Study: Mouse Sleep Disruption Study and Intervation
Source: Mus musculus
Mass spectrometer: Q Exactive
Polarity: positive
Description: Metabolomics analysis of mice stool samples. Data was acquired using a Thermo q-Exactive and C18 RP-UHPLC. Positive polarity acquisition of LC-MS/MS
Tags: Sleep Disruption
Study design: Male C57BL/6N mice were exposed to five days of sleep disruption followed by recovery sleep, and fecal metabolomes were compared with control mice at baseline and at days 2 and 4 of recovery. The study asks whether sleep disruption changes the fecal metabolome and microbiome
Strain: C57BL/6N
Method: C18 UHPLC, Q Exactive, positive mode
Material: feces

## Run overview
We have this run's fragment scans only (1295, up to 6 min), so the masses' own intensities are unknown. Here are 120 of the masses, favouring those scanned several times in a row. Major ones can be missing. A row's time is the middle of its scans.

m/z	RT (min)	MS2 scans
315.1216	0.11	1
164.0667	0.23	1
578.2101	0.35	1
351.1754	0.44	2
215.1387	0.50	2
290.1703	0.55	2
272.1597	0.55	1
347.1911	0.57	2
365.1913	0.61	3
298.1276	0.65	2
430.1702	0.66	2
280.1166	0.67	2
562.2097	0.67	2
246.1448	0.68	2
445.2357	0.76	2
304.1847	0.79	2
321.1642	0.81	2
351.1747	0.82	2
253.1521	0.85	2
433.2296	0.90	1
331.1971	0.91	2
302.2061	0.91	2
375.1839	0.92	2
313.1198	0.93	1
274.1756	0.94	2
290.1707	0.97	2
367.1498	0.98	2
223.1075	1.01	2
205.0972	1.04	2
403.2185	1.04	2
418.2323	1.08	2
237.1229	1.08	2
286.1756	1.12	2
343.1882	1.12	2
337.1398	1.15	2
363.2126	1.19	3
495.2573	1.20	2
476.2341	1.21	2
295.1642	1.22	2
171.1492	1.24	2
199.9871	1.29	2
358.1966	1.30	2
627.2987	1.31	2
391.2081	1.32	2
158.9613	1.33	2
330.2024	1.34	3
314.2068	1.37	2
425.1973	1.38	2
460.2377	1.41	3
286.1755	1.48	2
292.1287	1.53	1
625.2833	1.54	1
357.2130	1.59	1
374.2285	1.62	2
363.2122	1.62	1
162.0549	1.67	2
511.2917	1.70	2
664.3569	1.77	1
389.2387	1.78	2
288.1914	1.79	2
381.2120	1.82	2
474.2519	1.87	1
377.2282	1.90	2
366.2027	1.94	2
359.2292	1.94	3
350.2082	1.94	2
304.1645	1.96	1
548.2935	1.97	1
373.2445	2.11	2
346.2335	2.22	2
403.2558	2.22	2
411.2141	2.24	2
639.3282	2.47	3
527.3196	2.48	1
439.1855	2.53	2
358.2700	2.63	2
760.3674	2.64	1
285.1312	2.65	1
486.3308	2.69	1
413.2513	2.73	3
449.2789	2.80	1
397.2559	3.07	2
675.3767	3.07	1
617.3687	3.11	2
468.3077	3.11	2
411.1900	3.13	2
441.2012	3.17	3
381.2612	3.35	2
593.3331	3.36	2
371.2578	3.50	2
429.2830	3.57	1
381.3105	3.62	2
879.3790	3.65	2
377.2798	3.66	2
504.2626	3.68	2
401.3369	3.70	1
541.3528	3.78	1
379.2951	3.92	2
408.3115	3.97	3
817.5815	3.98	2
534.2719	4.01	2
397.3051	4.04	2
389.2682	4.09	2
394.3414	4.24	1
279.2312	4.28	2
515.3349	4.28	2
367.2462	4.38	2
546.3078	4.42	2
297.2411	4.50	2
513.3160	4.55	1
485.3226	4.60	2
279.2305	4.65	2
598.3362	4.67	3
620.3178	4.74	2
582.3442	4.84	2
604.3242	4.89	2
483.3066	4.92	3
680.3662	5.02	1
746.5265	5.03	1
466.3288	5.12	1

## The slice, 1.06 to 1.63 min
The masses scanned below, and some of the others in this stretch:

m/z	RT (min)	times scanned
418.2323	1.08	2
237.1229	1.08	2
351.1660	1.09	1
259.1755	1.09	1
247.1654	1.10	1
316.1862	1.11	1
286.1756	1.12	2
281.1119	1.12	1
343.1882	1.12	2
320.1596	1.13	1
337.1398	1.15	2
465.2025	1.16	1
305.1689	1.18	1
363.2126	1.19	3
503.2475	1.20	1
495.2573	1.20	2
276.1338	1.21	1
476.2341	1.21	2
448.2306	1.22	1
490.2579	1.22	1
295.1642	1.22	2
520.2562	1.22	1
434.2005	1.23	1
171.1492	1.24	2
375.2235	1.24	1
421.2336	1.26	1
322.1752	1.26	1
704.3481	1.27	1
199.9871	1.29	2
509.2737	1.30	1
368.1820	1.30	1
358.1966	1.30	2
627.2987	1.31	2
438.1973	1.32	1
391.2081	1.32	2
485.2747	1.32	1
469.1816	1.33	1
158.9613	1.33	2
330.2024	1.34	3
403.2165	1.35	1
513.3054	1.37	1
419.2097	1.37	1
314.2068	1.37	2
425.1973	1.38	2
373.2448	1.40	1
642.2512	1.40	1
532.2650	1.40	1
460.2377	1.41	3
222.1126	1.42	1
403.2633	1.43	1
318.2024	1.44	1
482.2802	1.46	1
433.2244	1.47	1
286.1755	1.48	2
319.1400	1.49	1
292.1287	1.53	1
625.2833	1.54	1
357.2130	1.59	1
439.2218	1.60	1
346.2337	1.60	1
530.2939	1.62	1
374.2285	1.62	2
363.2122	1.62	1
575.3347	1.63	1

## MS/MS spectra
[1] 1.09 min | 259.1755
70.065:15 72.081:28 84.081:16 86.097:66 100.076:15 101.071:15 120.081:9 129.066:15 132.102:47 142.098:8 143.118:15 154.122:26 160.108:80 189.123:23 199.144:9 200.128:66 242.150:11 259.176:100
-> Ion C11H23N4O3+, likely [M+H]+ of C11H22N4O3; structure open.
Candidates for C11H22N4O3 [M+H]+, with the chance of each: 0.19 CC(C)C(NC(=O)CCCCNC(=N)N)C(=O)O (in silico) | 0.81 none of these
Peaks: m/z 259.176 C11H23N4O3+ (precursor) | m/z 242.150 C11H20N3O3+ (NH3 lost) | m/z 200.128 C10H18NO3+ (CH5N3 lost) | m/z 199.144 C10H19N2O2+ (CH4N2O lost) | m/z 189.123 C8H17N2O3+ (C3H6N2 lost) | m/z 160.108 C6H14N3O2+ (C5H9NO lost) | m/z 154.122 C9H16NO+ | m/z 143.118 C7H15N2O+ | m/z 142.098 C6H12N3O+ | m/z 132.102 C6H14NO2+ | m/z 129.066 C5H9N2O2+ | m/z 101.071 C4H9N2O+ | m/z 100.076 C5H10NO+ | m/z 86.097 C5H12N+ | m/z 84.081 C5H10N+ | m/z 72.081 C4H10N+ | m/z 70.065 C4H8N+

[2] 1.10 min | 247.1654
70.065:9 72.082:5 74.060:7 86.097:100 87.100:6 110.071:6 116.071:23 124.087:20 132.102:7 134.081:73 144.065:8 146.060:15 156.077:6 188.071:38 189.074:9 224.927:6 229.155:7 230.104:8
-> Ion C11H23N2O4+, likely [M+H]+ of C11H22N2O4; structure open.
Peaks: m/z 229.155 C11H21N2O3+ (H2O lost) | m/z 144.065 C6H10NO3+ | m/z 134.081 C5H12NO3+ | m/z 132.102 C6H14NO2+ | m/z 116.071 C5H10NO2+ | m/z 86.097 C5H12N+ | m/z 74.060 C3H8NO+ | m/z 72.082 C4H10N+ | m/z 70.065 C4H8N+

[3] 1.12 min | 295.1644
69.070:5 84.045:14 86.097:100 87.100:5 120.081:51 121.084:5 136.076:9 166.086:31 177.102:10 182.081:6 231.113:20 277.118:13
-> Composition C15H23N2O4+; not identified further. May be an in-source fragment.
Peaks: m/z 231.113 C13H15N2O2+ | m/z 182.081 C9H12NO3+ | m/z 177.102 C10H13N2O+ | m/z 166.086 C9H12NO2+ | m/z 136.076 C8H10NO+ | m/z 86.097 C5H12N+ | m/z 84.045 C4H6NO+ | m/z 69.070 C5H9+

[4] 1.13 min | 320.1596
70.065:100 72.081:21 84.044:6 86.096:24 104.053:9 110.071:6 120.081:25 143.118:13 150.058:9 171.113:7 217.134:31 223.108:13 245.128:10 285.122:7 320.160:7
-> Composition C16H22N3O4+; not identified further. This ion alone may not settle the call.
Peaks: m/z 320.160 C16H22N3O4+ (precursor) | m/z 285.122 C16H17N2O3+ (H2O + NH3 lost) | m/z 245.128 C14H17N2O2+ (C2H5NO2 lost) | m/z 223.108 C11H15N2O3+ (C5H7NO lost) | m/z 217.134 C13H17N2O+ | m/z 171.113 C8H15N2O2+ | m/z 143.118 C7H15N2O+ | m/z 110.071 C5H8N3+ | m/z 86.096 C5H12N+ | m/z 84.044 C4H6NO+ | m/z 72.081 C4H10N+ | m/z 70.065 C4H8N+

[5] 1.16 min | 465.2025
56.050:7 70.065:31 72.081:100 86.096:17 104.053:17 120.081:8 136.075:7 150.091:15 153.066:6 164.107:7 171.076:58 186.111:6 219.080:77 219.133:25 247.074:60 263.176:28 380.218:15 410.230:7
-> Ion C18H33N4O8S+, likely [M+H]+ of C18H32N4O8S; structure open.
Candidates for C18H32N4O8S [M+H]+, with the chance of each: 0.15 CSCCC(NC(=O)C(N)CC(=O)O)C(=O)NC(C(=O)NC(C(=O)O)C(C)O)C(C)C (in silico) | 0.85 none of these
Peaks: m/z 263.176 C15H23N2O2+ | m/z 219.133 C9H19N2O4+ | m/z 171.076 C7H11N2O3+ | m/z 164.107 C10H14NO+ | m/z 153.066 C7H9N2O2+ | m/z 150.091 C9H12NO+ | m/z 136.075 C8H10NO+ | m/z 104.053 C4H10NS+ | m/z 86.096 C5H12N+ | m/z 72.081 C4H10N+ | m/z 70.065 C4H8N+ | m/z 56.050 C3H6N+

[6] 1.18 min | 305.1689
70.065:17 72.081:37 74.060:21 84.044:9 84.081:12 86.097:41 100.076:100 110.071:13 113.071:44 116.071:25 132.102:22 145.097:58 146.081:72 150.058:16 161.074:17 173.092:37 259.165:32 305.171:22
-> Ion C13H25N2O6+, likely [M+H]+ of C13H24N2O6; structure open.
Candidates for C13H24N2O6 [M+H]+, with the chance of each: 0.05 CCC(C)C(NC(=O)C(NC(C)C(=O)O)C(C)O)C(=O)O (in silico) | 0.05 CCC(C)C(NC(=O)C(C)NC(C(=O)O)C(C)O)C(=O)O (in silico) | 0.90 none of these
Peaks: m/z 305.171 C13H25N2O6+ (precursor) | m/z 259.165 C12H23N2O4+ (CH2O2 lost) | m/z 173.092 C7H13N2O3+ | m/z 146.081 C6H12NO3+ | m/z 145.097 C6H13N2O2+ | m/z 132.102 C6H14NO2+ | m/z 116.071 C5H10NO2+ | m/z 113.071 C5H9N2O+ | m/z 100.076 C5H10NO+ | m/z 86.097 C5H12N+ | m/z 84.081 C5H10N+ | m/z 84.044 C4H6NO+ | m/z 74.060 C3H8NO+ | m/z 72.081 C4H10N+ | m/z 70.065 C4H8N+

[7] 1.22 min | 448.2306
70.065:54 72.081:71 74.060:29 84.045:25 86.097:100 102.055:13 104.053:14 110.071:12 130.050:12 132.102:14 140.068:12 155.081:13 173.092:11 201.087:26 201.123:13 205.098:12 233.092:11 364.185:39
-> Fragments with one fitting formula: 130.050 C5H8NO3+, 102.055 C4H8NO2+, 86.097 C5H12N+, 84.045 C4H6NO+, 74.060 C3H8NO+, 72.081 C4H10N+, 70.065 C4H8N+. Often a marker: 86.097 (leucine or isoleucine immonium), 84.045 (glutamate or glutamine fragment), 70.065 (proline immonium); isomers are possible.

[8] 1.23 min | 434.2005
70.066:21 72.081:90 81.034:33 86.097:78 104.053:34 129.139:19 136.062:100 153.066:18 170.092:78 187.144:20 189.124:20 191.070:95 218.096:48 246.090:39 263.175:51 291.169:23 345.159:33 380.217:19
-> Fragments with one fitting formula: 129.139 C7H17N2+, 86.097 C5H12N+, 81.034 C5H5O+, 72.081 C4H10N+, 70.066 C4H8N+. Often a marker: 86.097 (leucine or isoleucine immonium), 70.066 (proline immonium); isomers are possible.

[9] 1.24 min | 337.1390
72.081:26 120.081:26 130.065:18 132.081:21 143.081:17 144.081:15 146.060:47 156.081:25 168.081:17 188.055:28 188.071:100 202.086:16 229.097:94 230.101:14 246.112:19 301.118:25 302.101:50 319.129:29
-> Ion C16H21N2O6+, likely [M+H]+ of C16H20N2O6; structure open.
Peaks: m/z 319.129 C16H19N2O5+ (H2O lost) | m/z 302.101 C16H16NO5+ (H2O + NH3 lost) | m/z 301.118 C16H17N2O4+ (2 H2O lost) | m/z 246.112 C14H16NO3+ (C2H5NO3 lost) | m/z 229.097 C13H13N2O2+ | m/z 202.086 C12H12NO2+ | m/z 188.071 C11H10NO2+ | m/z 188.055 C7H10NO5+ | m/z 168.081 C12H10N+ | m/z 156.081 C11H10N+ | m/z 146.060 C9H8NO+ | m/z 144.081 C10H10N+ | m/z 143.081 C6H11N2O2+ | m/z 132.081 C9H10N+ | m/z 130.065 C9H8N+ | m/z 72.081 C4H10N+

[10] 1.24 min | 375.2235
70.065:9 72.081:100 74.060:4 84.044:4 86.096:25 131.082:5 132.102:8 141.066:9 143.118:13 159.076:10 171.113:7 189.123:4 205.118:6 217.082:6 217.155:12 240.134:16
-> Ion C16H31N4O6+, likely [M+H]+ of C16H30N4O6; structure open.
Peaks: m/z 240.134 C11H18N3O3+ | m/z 217.155 C10H21N2O3+ | m/z 217.082 C8H13N2O5+ | m/z 205.118 C8H17N2O4+ | m/z 189.123 C8H17N2O3+ | m/z 171.113 C8H15N2O2+ | m/z 159.076 C6H11N2O3+ | m/z 143.118 C7H15N2O+ | m/z 141.066 C6H9N2O2+ | m/z 132.102 C6H14NO2+ | m/z 131.082 C5H11N2O2+ | m/z 86.096 C5H12N+ | m/z 84.044 C4H6NO+ | m/z 74.060 C3H8NO+ | m/z 72.081 C4H10N+ | m/z 70.065 C4H8N+

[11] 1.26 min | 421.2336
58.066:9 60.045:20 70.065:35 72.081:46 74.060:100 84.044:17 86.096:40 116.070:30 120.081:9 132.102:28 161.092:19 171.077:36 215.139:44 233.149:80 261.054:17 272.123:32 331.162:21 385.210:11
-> Ranked ion formulas (unconfirmed): C22H33N2O6+ 0.62; C19H37N2O6S+ 0.15. Top candidate: [M+H]+ of C22H32N2O6. If C22H33N2O6+: assigned ions: 385.210 C22H29N2O4+, 233.149 C10H21N2O4+, 215.139 C10H19N2O3+, 171.077 C7H11N2O3+, 161.092 C6H13N2O3+, 132.102 C6H14NO2+, 116.070 C5H10NO2+, 86.096 C5H12N+, 84.044 C4H6NO+, 74.060 C3H8NO+, 72.081 C4H10N+, 70.065 C4H8N+, 60.045 C2H6NO+, 58.066 C3H8N+.

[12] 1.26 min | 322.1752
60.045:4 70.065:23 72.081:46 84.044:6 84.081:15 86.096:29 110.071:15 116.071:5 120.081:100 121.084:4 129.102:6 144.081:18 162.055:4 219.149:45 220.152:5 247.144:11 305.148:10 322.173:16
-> Tentative composition C16H24N3O4+.
Candidates for C16H23N3O4 [M+H]+, with the chance of each: 0.15 Phe-Val-Gly, CC(C)C(NC(=O)C(N)Cc1ccccc1)C(=O)NCC(=O)O | 0.85 none of these
Peaks: m/z 322.173 C16H24N3O4+ (precursor) | m/z 305.148 C16H21N2O4+ (NH3 lost) | m/z 247.144 C14H19N2O2+ (C2H5NO2 lost) | m/z 219.149 C13H19N2O+ | m/z 162.055 C9H8NO2+ | m/z 144.081 C10H10N+ | m/z 129.102 C6H13N2O+ | m/z 116.071 C5H10NO2+ | m/z 110.071 C5H8N3+ | m/z 86.096 C5H12N+ | m/z 84.081 C5H10N+ | m/z 84.044 C4H6NO+ | m/z 72.081 C4H10N+ | m/z 70.065 C4H8N+ | m/z 60.045 C2H6NO+

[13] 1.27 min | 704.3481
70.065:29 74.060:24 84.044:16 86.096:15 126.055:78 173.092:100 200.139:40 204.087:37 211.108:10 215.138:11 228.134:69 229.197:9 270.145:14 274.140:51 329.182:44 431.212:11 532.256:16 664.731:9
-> Ion C29H50N7O13+, likely [M+H]+ of C29H49N7O13; structure open. Likely class: Carboxylic acids and derivatives.
Peaks: m/z 228.134 C10H18N3O3+ | m/z 215.138 C10H19N2O3+ | m/z 211.108 C10H15N2O3+ | m/z 200.139 C9H18N3O2+ | m/z 173.092 C7H13N2O3+ | m/z 126.055 C6H8NO2+ | m/z 86.096 C5H12N+ | m/z 84.044 C4H6NO+ | m/z 74.060 C3H8NO+ | m/z 70.065 C4H8N+

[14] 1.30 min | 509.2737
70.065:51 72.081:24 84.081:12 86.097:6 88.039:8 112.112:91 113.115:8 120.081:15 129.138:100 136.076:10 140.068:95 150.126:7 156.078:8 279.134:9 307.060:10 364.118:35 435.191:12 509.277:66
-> Ion C28H37N4O5+, likely [M+H]+ of C28H36N4O5; structure open. A better scan would help confirm this.
Peaks: m/z 509.277 C28H37N4O5+ (precursor) | m/z 435.191 C25H27N2O5+ (C3H10N2 lost) | m/z 364.118 C21H18NO5+ | m/z 307.060 C18H11O5+ | m/z 279.134 C14H19N2O4+ | m/z 136.076 C8H10NO+ | m/z 129.138 C7H17N2+ | m/z 112.112 C7H14N+ | m/z 88.039 C3H6NO2+ | m/z 86.097 C5H12N+ | m/z 84.081 C5H10N+ | m/z 72.081 C4H10N+ | m/z 70.065 C4H8N+

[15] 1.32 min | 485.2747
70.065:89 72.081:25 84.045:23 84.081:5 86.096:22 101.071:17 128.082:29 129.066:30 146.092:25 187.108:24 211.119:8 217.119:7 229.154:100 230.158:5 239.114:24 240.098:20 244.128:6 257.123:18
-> Ion C21H37N6O7+, likely [M+H]+ of C21H36N6O7; structure open. Likely class: Polypeptides.
Candidates for C21H36N6O7 [M+H]+, with the chance of each: 0.11 CCC(C)C(NC(=O)C1CCCN1C(=O)C(CCC(N)=O)NC(=O)C(N)CCC(N)=O)C(=O)O (in silico) | 0.06 CC(C)CC(NC(=O)C1CCCN1C(=O)C(CCC(N)=O)NC(=O)C(N)CCC(N)=O)C(=O)O (in silico) | 0.83 none of these
Peaks: m/z 257.123 C10H17N4O4+ | m/z 240.098 C10H14N3O4+ | m/z 229.154 C11H21N2O3+ | m/z 211.119 C9H15N4O2+ | m/z 187.108 C8H15N2O3+ | m/z 146.092 C5H12N3O2+ | m/z 129.066 C5H9N2O2+ | m/z 128.082 C5H10N3O+ | m/z 101.071 C4H9N2O+ | m/z 86.096 C5H12N+ | m/z 84.081 C5H10N+ | m/z 84.045 C4H6NO+ | m/z 72.081 C4H10N+ | m/z 70.065 C4H8N+

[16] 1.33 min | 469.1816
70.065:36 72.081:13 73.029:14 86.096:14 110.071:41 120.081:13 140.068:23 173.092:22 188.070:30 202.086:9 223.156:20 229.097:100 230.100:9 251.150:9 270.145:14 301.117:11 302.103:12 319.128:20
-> Ion C21H29N2O10+, likely [M+H]+ of C21H28N2O10; structure open.
Peaks: m/z 319.128 C16H19N2O5+ | m/z 302.103 C16H16NO5+ | m/z 301.117 C16H17N2O4+ | m/z 270.145 C14H22O5+• | m/z 251.150 C11H23O6+ | m/z 229.097 C13H13N2O2+ | m/z 223.156 C13H21NO2+• | m/z 202.086 C12H12NO2+ | m/z 188.070 C11H10NO2+ | m/z 173.092 C7H13N2O3+ | m/z 86.096 C5H12N+ | m/z 73.029 C3H5O2+ | m/z 72.081 C4H10N+ | m/z 70.065 C4H8N+

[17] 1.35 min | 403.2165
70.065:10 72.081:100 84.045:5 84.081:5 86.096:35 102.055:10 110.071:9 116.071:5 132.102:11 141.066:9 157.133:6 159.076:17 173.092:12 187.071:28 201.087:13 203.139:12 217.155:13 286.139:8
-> Ion C17H31N4O7+, likely [M+H]+ of C17H30N4O7; structure open. Likely class: Polypeptides.
Peaks: m/z 286.139 C12H20N3O5+ | m/z 217.155 C10H21N2O3+ | m/z 203.139 C9H19N2O3+ | m/z 201.087 C8H13N2O4+ | m/z 187.071 C7H11N2O4+ | m/z 173.092 C7H13N2O3+ | m/z 159.076 C6H11N2O3+ | m/z 157.133 C8H17N2O+ | m/z 141.066 C6H9N2O2+ | m/z 132.102 C6H14NO2+ | m/z 116.071 C5H10NO2+ | m/z 110.071 C5H8N3+ | m/z 102.055 C4H8NO2+ | m/z 86.096 C5H12N+ | m/z 84.081 C5H10N+ | m/z 84.045 C4H6NO+ | m/z 72.081 C4H10N+ | m/z 70.065 C4H8N+

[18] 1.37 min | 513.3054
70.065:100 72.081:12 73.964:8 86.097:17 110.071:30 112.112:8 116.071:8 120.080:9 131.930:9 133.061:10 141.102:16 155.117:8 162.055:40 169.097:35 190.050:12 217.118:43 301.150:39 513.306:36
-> Fragments with one fitting formula: 116.071 C5H10NO2+, 112.112 C7H14N+, 86.097 C5H12N+, 72.081 C4H10N+, 70.065 C4H8N+. Often a marker: 86.097 (leucine or isoleucine immonium), 70.065 (proline immonium); isomers are possible.

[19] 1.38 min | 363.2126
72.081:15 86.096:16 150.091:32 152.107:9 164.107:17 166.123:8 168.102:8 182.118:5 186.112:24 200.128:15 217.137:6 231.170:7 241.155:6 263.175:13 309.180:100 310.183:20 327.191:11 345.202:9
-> Ion C16H31N2O7+, likely [M+H]+ of C16H30N2O7; structure open.
Peaks: m/z 345.202 C16H29N2O6+ (H2O lost) | m/z 327.191 C16H27N2O5+ (2 H2O lost) | m/z 309.180 C16H25N2O4+ (3 H2O lost) | m/z 263.175 C15H23N2O2+ | m/z 241.155 C12H21N2O3+ | m/z 231.170 C11H23N2O3+ | m/z 200.128 C10H18NO3+ | m/z 186.112 C9H16NO3+ | m/z 182.118 C10H16NO2+ | m/z 168.102 C9H14NO2+ | m/z 166.123 C10H16NO+ | m/z 164.107 C10H14NO+ | m/z 152.107 C9H14NO+ | m/z 150.091 C9H12NO+ | m/z 86.096 C5H12N+ | m/z 72.081 C4H10N+

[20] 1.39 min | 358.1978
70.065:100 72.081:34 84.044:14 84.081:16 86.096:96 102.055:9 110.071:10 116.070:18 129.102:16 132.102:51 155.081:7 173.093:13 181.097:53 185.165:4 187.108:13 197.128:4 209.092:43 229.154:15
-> Ion C16H28N3O6+, likely [M+H]+ of C16H27N3O6; structure open.
Candidates for C16H27N3O6 [M+H]+, with the chance of each: 0.12 Pro-Glu-Ile, CCC(C)C(NC(=O)C(CCC(=O)O)NC(=O)C1CCCN1)C(=O)O | 0.03 Glu-Ile-Pro, CCC(C)C(NC(=O)C(N)CCC(=O)O)C(=O)N1CCCC1C(=O)O | 0.85 none of these
Peaks: m/z 229.154 C11H21N2O3+ | m/z 209.092 C10H13N2O3+ | m/z 197.128 C10H17N2O2+ | m/z 187.108 C8H15N2O3+ | m/z 185.165 C10H21N2O+ | m/z 181.097 C9H13N2O2+ | m/z 173.093 C7H13N2O3+ | m/z 155.081 C7H11N2O2+ | m/z 132.102 C6H14NO2+ | m/z 129.102 C6H13N2O+ | m/z 116.070 C5H10NO2+ | m/z 110.071 C5H8N3+ | m/z 102.055 C4H8NO2+ | m/z 86.096 C5H12N+ | m/z 84.081 C5H10N+ | m/z 84.044 C4H6NO+ | m/z 72.081 C4H10N+ | m/z 70.065 C4H8N+

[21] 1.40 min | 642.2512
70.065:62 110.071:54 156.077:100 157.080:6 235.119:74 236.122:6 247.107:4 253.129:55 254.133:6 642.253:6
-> Ion C29H36N7O10+, likely [M+H]+ of C29H35N7O10; structure open.
Candidates for C29H35N7O10 [M+H]+, with the chance of each: 0.15 O=C(O)CC(NC(=O)C(Cc1ccc(O)cc1)NC(=O)C1CCC(=O)N1)C(=O)N1CCCC1C(=O)NC(Cc1cnc[nH]1)C(=O)O (in silico) | 0.08 O=C(O)CC(NC(=O)C1CCC(=O)N1)C(=O)NC(Cc1ccc(O)cc1)C(=O)N1CCCC1C(=O)NC(Cc1cnc[nH]1)C(=O)O (in silico) | 0.77 none of these
Peaks: m/z 642.253 C29H36N7O10+ (precursor) | m/z 247.107 C13H15N2O3+ | m/z 156.077 C6H10N3O2+ | m/z 110.071 C5H8N3+ | m/z 70.065 C4H8N+

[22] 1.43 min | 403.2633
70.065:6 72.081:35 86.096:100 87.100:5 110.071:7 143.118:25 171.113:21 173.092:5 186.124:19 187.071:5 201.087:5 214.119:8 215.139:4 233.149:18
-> Fragments with one fitting formula: 86.096 C5H12N+, 72.081 C4H10N+, 70.065 C4H8N+. Often a marker: 86.096 (leucine or isoleucine immonium); isomers are possible.

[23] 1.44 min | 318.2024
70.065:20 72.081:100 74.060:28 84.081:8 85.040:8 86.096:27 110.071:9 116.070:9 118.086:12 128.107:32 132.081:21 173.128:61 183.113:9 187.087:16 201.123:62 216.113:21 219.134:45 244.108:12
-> Ion C14H28N3O5+, likely [M+H]+ of C14H27N3O5; structure open.
Candidates for C14H27N3O5 [M+H]+, with the chance of each: 0.49 Val-Thr-Val, CC(C)C(N)C(=O)NC(C(=O)NC(C(=O)O)C(C)C)C(C)O | 0.51 none of these
Peaks: m/z 219.134 C9H19N2O4+ (C5H9NO lost) | m/z 216.113 C12H14N3O+ | m/z 201.123 C9H17N2O3+ | m/z 187.087 C11H11N2O+ | m/z 183.113 C9H15N2O2+ | m/z 173.128 C8H17N2O2+ | m/z 132.081 C9H10N+ | m/z 128.107 C7H14NO+ | m/z 118.086 C5H12NO2+ | m/z 116.070 C5H10NO2+ | m/z 110.071 C5H8N3+ | m/z 86.096 C5H12N+ | m/z 85.040 C3H5N2O+ | m/z 84.081 C5H10N+ | m/z 74.060 C3H8NO+ | m/z 72.081 C4H10N+ | m/z 70.065 C4H8N+

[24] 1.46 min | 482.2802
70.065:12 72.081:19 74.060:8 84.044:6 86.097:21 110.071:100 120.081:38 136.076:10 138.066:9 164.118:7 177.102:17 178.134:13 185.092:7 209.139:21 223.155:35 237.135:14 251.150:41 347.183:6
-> Fragments with one fitting formula: 86.097 C5H12N+, 84.044 C4H6NO+, 74.060 C3H8NO+, 72.081 C4H10N+, 70.065 C4H8N+. Often a marker: 86.097 (leucine or isoleucine immonium); isomers are possible.

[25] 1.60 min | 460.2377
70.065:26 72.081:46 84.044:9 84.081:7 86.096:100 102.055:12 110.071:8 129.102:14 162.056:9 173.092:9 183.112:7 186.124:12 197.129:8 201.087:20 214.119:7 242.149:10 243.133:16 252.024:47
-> Composition C19H34N5O8+; not identified further.
Peaks: m/z 252.024 C9H6N3O6+ | m/z 243.133 C11H19N2O4+ | m/z 242.149 C11H20N3O3+ | m/z 214.119 C9H16N3O3+ | m/z 201.087 C8H13N2O4+ | m/z 197.129 C10H17N2O2+ | m/z 186.124 C8H16N3O2+ | m/z 183.112 C9H15N2O2+ | m/z 173.092 C7H13N2O3+ | m/z 162.056 C9H8NO2+ | m/z 129.102 C6H13N2O+ | m/z 110.071 C5H8N3+ | m/z 102.055 C4H8NO2+ | m/z 86.096 C5H12N+ | m/z 84.081 C5H10N+ | m/z 84.044 C4H6NO+ | m/z 72.081 C4H10N+ | m/z 70.065 C4H8N+

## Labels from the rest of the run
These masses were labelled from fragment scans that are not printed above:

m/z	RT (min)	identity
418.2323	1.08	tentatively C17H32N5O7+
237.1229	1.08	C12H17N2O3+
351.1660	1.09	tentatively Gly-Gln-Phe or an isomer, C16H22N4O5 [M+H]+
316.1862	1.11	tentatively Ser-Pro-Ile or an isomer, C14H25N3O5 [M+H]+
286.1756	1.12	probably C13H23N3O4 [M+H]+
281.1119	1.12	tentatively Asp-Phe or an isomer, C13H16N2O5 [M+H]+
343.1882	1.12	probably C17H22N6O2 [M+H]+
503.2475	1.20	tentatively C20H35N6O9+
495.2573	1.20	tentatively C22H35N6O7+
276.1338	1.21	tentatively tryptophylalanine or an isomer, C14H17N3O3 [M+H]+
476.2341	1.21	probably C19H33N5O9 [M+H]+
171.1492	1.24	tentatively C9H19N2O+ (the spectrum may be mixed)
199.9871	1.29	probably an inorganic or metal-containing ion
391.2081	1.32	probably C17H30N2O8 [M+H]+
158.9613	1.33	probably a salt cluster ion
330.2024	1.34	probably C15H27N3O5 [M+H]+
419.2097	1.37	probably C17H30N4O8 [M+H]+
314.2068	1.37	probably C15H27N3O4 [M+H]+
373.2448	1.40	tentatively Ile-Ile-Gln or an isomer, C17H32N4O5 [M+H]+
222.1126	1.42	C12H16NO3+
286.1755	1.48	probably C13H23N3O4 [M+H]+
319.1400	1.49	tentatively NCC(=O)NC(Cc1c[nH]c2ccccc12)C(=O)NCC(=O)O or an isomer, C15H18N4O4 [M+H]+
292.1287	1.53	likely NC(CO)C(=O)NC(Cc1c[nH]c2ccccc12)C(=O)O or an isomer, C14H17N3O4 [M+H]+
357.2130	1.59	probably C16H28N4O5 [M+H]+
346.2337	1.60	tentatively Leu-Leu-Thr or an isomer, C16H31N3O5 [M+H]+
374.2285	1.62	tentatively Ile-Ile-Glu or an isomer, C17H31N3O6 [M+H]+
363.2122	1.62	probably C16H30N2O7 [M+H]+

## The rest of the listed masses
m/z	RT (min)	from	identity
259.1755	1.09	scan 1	probably C11H22N4O3 [M+H]+
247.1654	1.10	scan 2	probably C11H22N2O4 [M+H]+
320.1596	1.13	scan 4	probably C16H22N3O4+
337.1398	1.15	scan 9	probably C16H20N2O6 [M+H]+
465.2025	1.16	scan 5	probably C18H32N4O8S [M+H]+
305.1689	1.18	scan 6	probably C13H24N2O6 [M+H]+
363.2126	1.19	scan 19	probably C16H30N2O7 [M+H]+
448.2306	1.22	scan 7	no label
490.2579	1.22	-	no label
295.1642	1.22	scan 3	C15H23N2O4+
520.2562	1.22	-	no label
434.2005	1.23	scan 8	no label
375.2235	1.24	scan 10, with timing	probably [M+NH4]+ of the molecule that gives 358.1966 (C16H27N3O6)
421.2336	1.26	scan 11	no label
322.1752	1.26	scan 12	tentatively C16H24N3O4+
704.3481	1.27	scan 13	probably C29H49N7O13 [M+H]+
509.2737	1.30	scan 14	probably C28H36N4O5 [M+H]+
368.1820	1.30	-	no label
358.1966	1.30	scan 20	probably C16H27N3O6 [M+H]+
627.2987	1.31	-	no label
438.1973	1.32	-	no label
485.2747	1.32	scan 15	probably C21H36N6O7 [M+H]+
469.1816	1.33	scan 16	probably C21H28N2O10 [M+H]+
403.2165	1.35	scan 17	probably C17H30N4O7 [M+H]+
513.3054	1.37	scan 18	no label
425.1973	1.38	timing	probably [M+Na]+ of the molecule that gives 403.2165 (C17H30N4O7)
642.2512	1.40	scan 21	probably C29H35N7O10 [M+H]+
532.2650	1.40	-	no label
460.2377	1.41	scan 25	C19H34N5O8+
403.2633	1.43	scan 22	no label
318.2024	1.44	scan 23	probably C14H27N3O5 [M+H]+
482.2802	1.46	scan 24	no label
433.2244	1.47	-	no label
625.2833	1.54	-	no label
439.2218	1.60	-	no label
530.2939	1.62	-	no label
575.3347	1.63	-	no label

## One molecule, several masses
- At 1.30 min, 2 masses probably come from one molecule, C16H27N3O6: 358.1966 [M+H]+ and 375.2235 [M+NH4]+.
- At 1.35 min, 2 masses probably come from one molecule, C17H30N4O7: 403.2165 [M+H]+ and 425.1973 [M+Na]+.